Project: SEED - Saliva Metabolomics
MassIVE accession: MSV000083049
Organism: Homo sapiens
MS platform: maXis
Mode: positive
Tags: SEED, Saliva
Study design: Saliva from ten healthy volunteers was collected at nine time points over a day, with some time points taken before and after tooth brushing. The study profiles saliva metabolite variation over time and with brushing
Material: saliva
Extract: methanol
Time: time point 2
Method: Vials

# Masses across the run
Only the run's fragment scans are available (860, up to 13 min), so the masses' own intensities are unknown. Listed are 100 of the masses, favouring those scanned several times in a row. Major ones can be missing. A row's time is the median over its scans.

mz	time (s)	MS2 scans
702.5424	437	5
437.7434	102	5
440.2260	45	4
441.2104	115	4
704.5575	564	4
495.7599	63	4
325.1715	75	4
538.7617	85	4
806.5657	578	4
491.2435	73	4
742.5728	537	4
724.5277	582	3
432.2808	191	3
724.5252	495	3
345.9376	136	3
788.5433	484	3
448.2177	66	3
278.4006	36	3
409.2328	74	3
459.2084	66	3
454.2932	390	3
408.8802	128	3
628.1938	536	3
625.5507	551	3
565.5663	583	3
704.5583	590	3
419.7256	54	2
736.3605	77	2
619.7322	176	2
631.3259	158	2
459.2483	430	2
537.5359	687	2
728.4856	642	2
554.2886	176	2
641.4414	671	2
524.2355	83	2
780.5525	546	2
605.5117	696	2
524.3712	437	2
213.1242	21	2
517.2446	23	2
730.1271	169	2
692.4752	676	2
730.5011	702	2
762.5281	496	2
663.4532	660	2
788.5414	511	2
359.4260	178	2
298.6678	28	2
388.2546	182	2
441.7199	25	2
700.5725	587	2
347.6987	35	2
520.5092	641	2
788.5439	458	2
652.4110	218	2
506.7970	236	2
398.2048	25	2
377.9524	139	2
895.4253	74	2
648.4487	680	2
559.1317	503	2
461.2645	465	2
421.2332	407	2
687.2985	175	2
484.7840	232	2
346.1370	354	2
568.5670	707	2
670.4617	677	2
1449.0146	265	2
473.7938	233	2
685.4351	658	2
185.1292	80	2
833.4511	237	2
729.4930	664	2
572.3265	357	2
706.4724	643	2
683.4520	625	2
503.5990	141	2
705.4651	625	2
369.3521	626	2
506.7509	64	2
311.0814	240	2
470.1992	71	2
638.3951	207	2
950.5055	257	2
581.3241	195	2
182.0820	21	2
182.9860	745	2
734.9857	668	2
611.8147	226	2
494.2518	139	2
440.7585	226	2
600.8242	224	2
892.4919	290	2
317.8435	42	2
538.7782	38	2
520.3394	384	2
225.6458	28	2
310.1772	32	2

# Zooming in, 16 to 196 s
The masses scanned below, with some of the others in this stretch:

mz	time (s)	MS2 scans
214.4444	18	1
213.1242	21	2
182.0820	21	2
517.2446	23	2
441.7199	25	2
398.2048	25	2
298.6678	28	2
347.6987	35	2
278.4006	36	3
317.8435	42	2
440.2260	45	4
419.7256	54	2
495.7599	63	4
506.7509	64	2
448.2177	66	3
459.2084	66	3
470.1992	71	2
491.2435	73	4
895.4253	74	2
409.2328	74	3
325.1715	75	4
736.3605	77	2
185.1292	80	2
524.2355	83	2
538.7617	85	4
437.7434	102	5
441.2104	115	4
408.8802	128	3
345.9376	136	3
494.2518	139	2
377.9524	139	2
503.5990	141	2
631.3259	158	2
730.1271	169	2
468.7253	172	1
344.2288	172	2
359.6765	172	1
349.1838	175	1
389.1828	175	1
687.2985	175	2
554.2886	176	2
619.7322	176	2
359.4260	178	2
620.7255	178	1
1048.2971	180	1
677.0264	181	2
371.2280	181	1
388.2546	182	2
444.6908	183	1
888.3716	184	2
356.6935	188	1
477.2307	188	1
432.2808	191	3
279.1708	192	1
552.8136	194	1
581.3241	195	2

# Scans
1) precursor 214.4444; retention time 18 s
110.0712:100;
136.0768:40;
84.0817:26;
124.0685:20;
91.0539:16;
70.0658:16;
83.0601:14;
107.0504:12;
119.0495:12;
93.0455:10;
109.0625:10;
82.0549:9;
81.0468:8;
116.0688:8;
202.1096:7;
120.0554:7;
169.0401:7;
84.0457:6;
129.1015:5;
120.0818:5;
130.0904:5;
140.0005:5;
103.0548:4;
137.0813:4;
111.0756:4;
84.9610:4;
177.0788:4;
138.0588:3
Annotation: Unknown.

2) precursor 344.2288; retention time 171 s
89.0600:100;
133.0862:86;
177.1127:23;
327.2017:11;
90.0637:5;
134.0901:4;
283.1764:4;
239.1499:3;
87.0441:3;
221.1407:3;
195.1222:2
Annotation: Best structure, with high confidence: heptaethylene glycol, OCCOCCOCCOCCOCCOCCOCCO (C14H30O8, [M+NH4]+). (p = 0.96). Class: Organooxygen compounds.
Candidates for C14H30O8 [M+NH4]+, with the chance of each: 96% heptaethylene glycol, OCCOCCOCCOCCOCCOCCOCCO; 4% none of these
Peaks: 89.0600 C4H9O2+ (piece *CCOCCO); 133.0862 C6H13O3+ (piece *CCOCCOCCO); 177.1127 C8H17O4+ (piece *CCOCCOCCOCCO); 327.2017 C14H31O8+ (loss of NH3)

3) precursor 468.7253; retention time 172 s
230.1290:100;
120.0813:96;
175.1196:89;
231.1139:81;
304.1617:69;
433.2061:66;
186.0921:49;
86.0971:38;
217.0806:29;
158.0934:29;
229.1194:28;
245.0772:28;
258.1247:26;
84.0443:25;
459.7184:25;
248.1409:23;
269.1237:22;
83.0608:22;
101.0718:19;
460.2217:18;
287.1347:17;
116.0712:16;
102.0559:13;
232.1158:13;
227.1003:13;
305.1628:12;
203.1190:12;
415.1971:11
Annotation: Fragments with one fitting formula: 120.0813 C8H10N+, 116.0712 C5H10NO2+, 102.0559 C4H8NO2+, 101.0718 C4H9N2O+, 86.0971 C5H12N+, 84.0443 C4H6NO+, 83.0608 C4H7N2+.

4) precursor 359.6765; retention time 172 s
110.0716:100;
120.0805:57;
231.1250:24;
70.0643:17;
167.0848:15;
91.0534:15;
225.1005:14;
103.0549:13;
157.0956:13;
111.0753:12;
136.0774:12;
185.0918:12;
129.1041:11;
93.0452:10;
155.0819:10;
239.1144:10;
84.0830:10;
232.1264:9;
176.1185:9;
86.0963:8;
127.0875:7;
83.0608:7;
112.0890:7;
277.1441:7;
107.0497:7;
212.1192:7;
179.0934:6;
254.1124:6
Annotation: Fragments with one fitting formula: 127.0875 C6H11N2O+, 120.0805 C8H10N+, 103.0549 C8H7+, 86.0963 C5H12N+, 83.0608 C4H7N2+, 70.0643 C4H8N+.

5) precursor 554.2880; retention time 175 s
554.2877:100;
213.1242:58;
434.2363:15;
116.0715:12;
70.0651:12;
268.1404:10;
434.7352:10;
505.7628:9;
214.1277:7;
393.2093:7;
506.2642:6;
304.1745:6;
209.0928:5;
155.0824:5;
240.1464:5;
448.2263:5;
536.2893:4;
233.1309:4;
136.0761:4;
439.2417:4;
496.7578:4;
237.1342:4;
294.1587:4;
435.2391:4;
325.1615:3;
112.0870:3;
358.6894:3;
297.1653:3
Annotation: Fragments with one fitting formula: 116.0715 C5H10NO2+, 70.0651 C4H8N+.

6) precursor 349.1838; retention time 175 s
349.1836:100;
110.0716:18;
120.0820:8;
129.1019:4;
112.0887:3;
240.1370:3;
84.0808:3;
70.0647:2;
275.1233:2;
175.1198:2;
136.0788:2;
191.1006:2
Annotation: Comes out with scan 2, and the two masses fit one molecule, C14H30O8, as [M+NH4]+ there and [M+Na]+ here. Going by this scan only: Fragments with one fitting formula: 120.0820 C8H10N+, 84.0808 C5H10N+, 70.0647 C4H8N+.

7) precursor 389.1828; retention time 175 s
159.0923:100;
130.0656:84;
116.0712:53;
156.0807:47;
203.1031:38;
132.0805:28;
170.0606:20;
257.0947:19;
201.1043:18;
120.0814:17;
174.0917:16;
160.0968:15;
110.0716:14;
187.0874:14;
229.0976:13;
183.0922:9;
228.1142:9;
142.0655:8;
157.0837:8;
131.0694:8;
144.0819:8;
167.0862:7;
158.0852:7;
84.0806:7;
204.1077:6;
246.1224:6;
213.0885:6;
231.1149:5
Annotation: Likely NC(Cc1c[nH]c2ccccc12)C(=O)NC(CO)C(=O)N1CCCC1C(=O)O or a close isomer (C19H24N4O5, [M+H]+). (p = 0.78). Class: Carboxylic acids and derivatives.
Peaks: 84.0806 C5H10N+; 110.0716 C5H8N3+; 116.0712 C5H10NO2+; 120.0814 C8H10N+; 130.0656 C9H8N+; 132.0805 C9H10N+; 142.0655 C10H8N+; 144.0819 C10H10N+; 156.0807 C11H10N+; 159.0923 C10H11N2+; 167.0862 C13H11+; 170.0606 C11H8NO+; 174.0917 C11H12NO+; 183.0922 C12H11N2+; 187.0874 C11H11N2O+; 203.1031 C8H15N2O4+; 213.0885 C9H13N2O4+; 228.1142 C13H14N3O+; 229.0976 C13H13N2O2+; 231.1149 C13H15N2O2+; 257.0947 C17H11N3+•

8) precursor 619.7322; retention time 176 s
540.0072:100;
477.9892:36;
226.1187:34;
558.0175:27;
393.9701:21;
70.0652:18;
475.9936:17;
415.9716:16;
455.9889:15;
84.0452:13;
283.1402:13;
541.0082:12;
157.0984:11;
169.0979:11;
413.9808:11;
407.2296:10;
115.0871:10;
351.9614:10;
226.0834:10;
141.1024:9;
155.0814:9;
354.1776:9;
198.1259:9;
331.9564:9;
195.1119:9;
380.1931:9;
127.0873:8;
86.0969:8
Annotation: Fragments with one fitting formula: 127.0873 C6H11N2O+, 115.0871 C5H11N2O+, 86.0969 C5H12N+, 84.0452 C4H6NO+, 70.0652 C4H8N+.

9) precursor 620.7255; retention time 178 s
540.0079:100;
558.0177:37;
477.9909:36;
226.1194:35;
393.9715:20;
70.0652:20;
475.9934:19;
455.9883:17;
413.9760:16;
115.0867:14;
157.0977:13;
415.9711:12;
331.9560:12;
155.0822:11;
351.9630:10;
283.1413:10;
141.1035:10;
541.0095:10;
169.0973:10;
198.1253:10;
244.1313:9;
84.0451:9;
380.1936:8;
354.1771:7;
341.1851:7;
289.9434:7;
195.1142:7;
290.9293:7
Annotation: Reads as inorganic or metal-containing ion. A better scan would help confirm this. (p = 0.74)

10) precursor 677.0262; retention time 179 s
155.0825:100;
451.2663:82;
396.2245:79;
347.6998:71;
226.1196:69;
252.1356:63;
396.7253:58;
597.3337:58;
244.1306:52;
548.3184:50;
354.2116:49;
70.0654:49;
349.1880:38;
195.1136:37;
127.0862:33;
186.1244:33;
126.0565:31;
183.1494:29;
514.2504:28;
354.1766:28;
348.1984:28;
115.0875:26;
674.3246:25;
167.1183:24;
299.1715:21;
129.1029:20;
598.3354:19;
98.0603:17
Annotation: Fragments with one fitting formula: 115.0875 C5H11N2O+, 70.0654 C4H8N+.

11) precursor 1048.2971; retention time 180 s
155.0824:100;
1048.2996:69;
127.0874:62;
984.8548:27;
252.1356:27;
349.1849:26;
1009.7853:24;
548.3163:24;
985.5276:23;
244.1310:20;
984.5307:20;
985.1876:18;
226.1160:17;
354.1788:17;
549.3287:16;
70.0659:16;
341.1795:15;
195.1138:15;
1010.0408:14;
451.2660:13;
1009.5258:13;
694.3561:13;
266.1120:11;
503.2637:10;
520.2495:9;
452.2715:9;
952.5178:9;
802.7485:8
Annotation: Fragments with one fitting formula: 127.0874 C6H11N2O+, 70.0659 C4H8N+.

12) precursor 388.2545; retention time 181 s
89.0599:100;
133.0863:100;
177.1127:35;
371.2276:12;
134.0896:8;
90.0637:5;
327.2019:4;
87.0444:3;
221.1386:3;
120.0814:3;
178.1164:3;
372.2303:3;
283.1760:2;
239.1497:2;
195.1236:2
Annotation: [M+NH4]+ of C16H34O9, probably Octaethylene glycol, OCCOCCOCCOCCOCCOCCOCCOCCO. (p = 0.89). Class: Organooxygen compounds.
Candidates for C16H34O9 [M+NH4]+, with the chance of each: 89% Octaethylene glycol, OCCOCCOCCOCCOCCOCCOCCOCCO; 11% none of these
Peaks: 89.0599 C4H9O2+ (piece *CCOCCO); 133.0863 C6H13O3+ (piece *CCOCCOCCO); 177.1127 C8H17O4+ (piece *CCOCCOCCOCCO); 327.2019 C14H31O8+ (piece *OCCOCCOCCOCCOCCOCCOCCO); 371.2276 C16H35O9+ (loss of NH3)

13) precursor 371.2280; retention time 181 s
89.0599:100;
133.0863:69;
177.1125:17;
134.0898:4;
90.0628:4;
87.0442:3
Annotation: Appears at about the same time as scan 12, and together they fit one molecule, C16H34O9, as [M+NH4]+ there and [M+H]+ here. Best structure, with high confidence: Octaethylene glycol, OCCOCCOCCOCCOCCOCCOCCOCCO (C16H34O9, [M+H]+). (p = 0.92). Class: Organooxygen compounds.
Candidates for C16H34O9 [M+H]+, with the chance of each: 92% Octaethylene glycol, OCCOCCOCCOCCOCCOCCOCCOCCO; 8% none of these
Peaks: 89.0599 C4H9O2+ (piece *CCOCCO); 133.0863 C6H13O3+ (piece *CCOCCOCCO); 177.1125 C8H17O4+ (piece *CCOCCOCCOCCO)

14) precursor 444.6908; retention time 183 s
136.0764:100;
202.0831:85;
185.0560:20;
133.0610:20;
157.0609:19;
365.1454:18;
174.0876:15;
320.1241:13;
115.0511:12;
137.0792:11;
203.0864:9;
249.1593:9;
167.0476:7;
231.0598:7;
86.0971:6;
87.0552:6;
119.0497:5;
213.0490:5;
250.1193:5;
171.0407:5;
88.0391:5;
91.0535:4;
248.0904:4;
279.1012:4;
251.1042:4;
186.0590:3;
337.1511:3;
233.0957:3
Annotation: Fragments with one fitting formula: 157.0609 C6H9N2O3+, 136.0764 C8H10NO+, 87.0552 C3H7N2O+, 86.0971 C5H12N+.

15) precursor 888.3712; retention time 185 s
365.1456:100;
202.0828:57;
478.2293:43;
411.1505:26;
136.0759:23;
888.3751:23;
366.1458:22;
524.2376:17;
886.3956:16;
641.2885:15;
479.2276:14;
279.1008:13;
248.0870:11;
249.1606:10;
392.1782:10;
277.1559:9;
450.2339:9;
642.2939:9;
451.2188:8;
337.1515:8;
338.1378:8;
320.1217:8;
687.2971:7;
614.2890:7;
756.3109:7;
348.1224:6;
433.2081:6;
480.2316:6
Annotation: Likely formula C39H53N9O15 ([M+H]+, ion C39H54N9O15+). (p = 0.82).
Candidates for C39H53N9O15 [M+H]+, with the chance of each: 15% CC(C)CC(NC(=O)C(Cc1ccc(O)cc1)NC(=O)C(CC(N)=O)NC(=O)C(N)CO)C(=O)NC(Cc1ccc(O)cc1)C(=O)NC(CC(=O)O)C(=O)NC(CC(N)=O)C(=O)O (in silico); 85% none of these
Peaks: 136.0759 C8H10NO+; 249.1606 C14H21N2O2+; 277.1559 C15H21N2O3+; 888.3751 C39H54N9O15+ precursor

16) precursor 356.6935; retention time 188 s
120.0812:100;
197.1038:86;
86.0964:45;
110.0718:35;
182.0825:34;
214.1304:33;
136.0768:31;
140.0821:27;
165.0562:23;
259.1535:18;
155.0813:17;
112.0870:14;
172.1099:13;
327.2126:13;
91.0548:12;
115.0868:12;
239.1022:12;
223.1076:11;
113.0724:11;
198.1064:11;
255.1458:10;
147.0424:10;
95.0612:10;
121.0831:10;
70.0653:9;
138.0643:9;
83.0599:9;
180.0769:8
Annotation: Fragments with one fitting formula: 136.0768 C8H10NO+, 120.0812 C8H10N+, 115.0868 C5H11N2O+, 95.0612 C5H7N2+, 91.0548 C7H7+, 86.0964 C5H12N+, 83.0599 C4H7N2+, 70.0653 C4H8N+.

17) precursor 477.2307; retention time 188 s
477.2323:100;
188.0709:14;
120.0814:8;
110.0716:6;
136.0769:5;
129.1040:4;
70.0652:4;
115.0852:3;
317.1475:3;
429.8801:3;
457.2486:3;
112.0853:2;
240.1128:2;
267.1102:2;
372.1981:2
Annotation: Fragments with one fitting formula: 136.0769 C8H10NO+, 120.0814 C8H10N+, 70.0652 C4H8N+.

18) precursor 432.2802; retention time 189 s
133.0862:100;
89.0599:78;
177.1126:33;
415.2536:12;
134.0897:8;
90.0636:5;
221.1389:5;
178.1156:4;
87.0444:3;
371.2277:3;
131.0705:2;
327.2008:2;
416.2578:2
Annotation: [M+NH4]+ of C18H38O10, probably Nonaethylene glycol, OCCOCCOCCOCCOCCOCCOCCOCCOCCO. (p = 0.88). Class: Organooxygen compounds.
Candidates for C18H38O10 [M+NH4]+, with the chance of each: 88% Nonaethylene glycol, OCCOCCOCCOCCOCCOCCOCCOCCOCCO; 12% none of these
Peaks: 89.0599 C4H9O2+ (piece *CCOCCO); 133.0862 C6H13O3+ (piece *CCOCCOCCO); 177.1126 C8H17O4+ (piece *CCOCCOCCOCCO); 221.1389 C10H21O5+ (piece *CCOCCOCCOCCOCCO); 415.2536 C18H39O10+ (loss of NH3)

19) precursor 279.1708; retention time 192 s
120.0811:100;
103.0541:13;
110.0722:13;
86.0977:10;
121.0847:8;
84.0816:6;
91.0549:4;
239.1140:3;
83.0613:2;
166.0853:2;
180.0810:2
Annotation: [M+H]+ of C15H22N2O3; a weak lead is 2-[[(2S)-2-amino-3-phenylpropanoyl]amino]hexanoic acid, CCCCC(NC(=O)C(N)Cc1ccccc1)C(=O)O or something close to it. (p = 0.52). Class: Carboxylic acids and derivatives.
Peaks: 84.0816 C5H10N+; 86.0977 C5H12N+; 103.0541 C8H7+; 120.0811 C8H10N+

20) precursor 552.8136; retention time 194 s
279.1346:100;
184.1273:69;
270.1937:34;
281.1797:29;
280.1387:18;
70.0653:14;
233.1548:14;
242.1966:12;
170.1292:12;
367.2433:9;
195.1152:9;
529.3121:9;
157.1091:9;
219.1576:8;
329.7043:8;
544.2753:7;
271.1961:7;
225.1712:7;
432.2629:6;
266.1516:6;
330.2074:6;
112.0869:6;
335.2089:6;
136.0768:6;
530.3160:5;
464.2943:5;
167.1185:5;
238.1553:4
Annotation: Fragments with one fitting formula: 136.0768 C8H10NO+, 112.0869 C5H10N3+, 70.0653 C4H8N+.

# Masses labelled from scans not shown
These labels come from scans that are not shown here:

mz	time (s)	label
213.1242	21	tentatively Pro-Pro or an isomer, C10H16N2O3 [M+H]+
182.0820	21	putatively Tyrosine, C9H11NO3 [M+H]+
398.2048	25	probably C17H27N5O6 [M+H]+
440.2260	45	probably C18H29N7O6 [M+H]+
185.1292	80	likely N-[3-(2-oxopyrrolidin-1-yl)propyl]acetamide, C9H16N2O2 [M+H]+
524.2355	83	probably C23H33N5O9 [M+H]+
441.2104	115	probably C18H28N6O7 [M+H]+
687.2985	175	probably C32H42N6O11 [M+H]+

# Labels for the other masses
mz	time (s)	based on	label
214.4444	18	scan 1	not assigned
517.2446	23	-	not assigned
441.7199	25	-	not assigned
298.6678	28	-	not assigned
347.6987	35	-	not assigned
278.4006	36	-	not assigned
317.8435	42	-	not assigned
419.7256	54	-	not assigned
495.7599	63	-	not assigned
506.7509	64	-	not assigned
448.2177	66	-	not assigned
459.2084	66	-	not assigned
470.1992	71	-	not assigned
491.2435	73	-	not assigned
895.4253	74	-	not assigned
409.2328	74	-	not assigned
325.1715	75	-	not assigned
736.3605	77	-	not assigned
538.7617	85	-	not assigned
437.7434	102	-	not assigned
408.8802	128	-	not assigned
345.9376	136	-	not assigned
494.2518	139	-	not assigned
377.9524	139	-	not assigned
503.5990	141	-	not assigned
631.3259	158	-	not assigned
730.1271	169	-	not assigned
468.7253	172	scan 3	not assigned
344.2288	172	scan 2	heptaethylene glycol, C14H30O8 [M+NH4]+, usually a lab contaminant
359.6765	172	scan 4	not assigned
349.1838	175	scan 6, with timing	probably [M+Na]+ of the molecule that gives 344.2288 (heptaethylene glycol), usually a lab contaminant
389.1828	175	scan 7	likely NC(Cc1c[nH]c2ccccc12)C(=O)NC(CO)C(=O)N1CCCC1C(=O)O or an isomer, C19H24N4O5 [M+H]+
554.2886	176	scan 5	not assigned
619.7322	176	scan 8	not assigned
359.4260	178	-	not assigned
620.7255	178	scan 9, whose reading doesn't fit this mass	not assigned
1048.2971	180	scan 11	not assigned
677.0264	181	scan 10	not assigned
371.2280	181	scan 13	Octaethylene glycol, C16H34O9 [M+H]+, usually a lab contaminant
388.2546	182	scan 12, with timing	probably [M+NH4]+ of the molecule that gives 371.2280 (Octaethylene glycol), usually a lab contaminant
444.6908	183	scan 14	not assigned
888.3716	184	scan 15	probably C39H53N9O15 [M+H]+
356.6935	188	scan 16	not assigned
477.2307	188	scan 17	not assigned
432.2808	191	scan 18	likely Nonaethylene glycol, C18H38O10 [M+NH4]+, usually a lab contaminant
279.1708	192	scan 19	tentatively 2-[[(2S)-2-amino-3-phenylpropanoyl]amino]hexanoic acid or an isomer, C15H22N2O3 [M+H]+
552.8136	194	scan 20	not assigned
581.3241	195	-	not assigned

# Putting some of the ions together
- At 172 s, 2 masses probably come from one molecule, heptaethylene glycol (C14H30O8), usually a lab contaminant: 344.2288 [M+NH4]+ and 349.1838 [M+Na]+.
- At 181 s, 2 masses probably come from one molecule, Octaethylene glycol (C16H34O9), usually a lab contaminant: 371.2280 [M+H]+ and 388.2546 [M+NH4]+.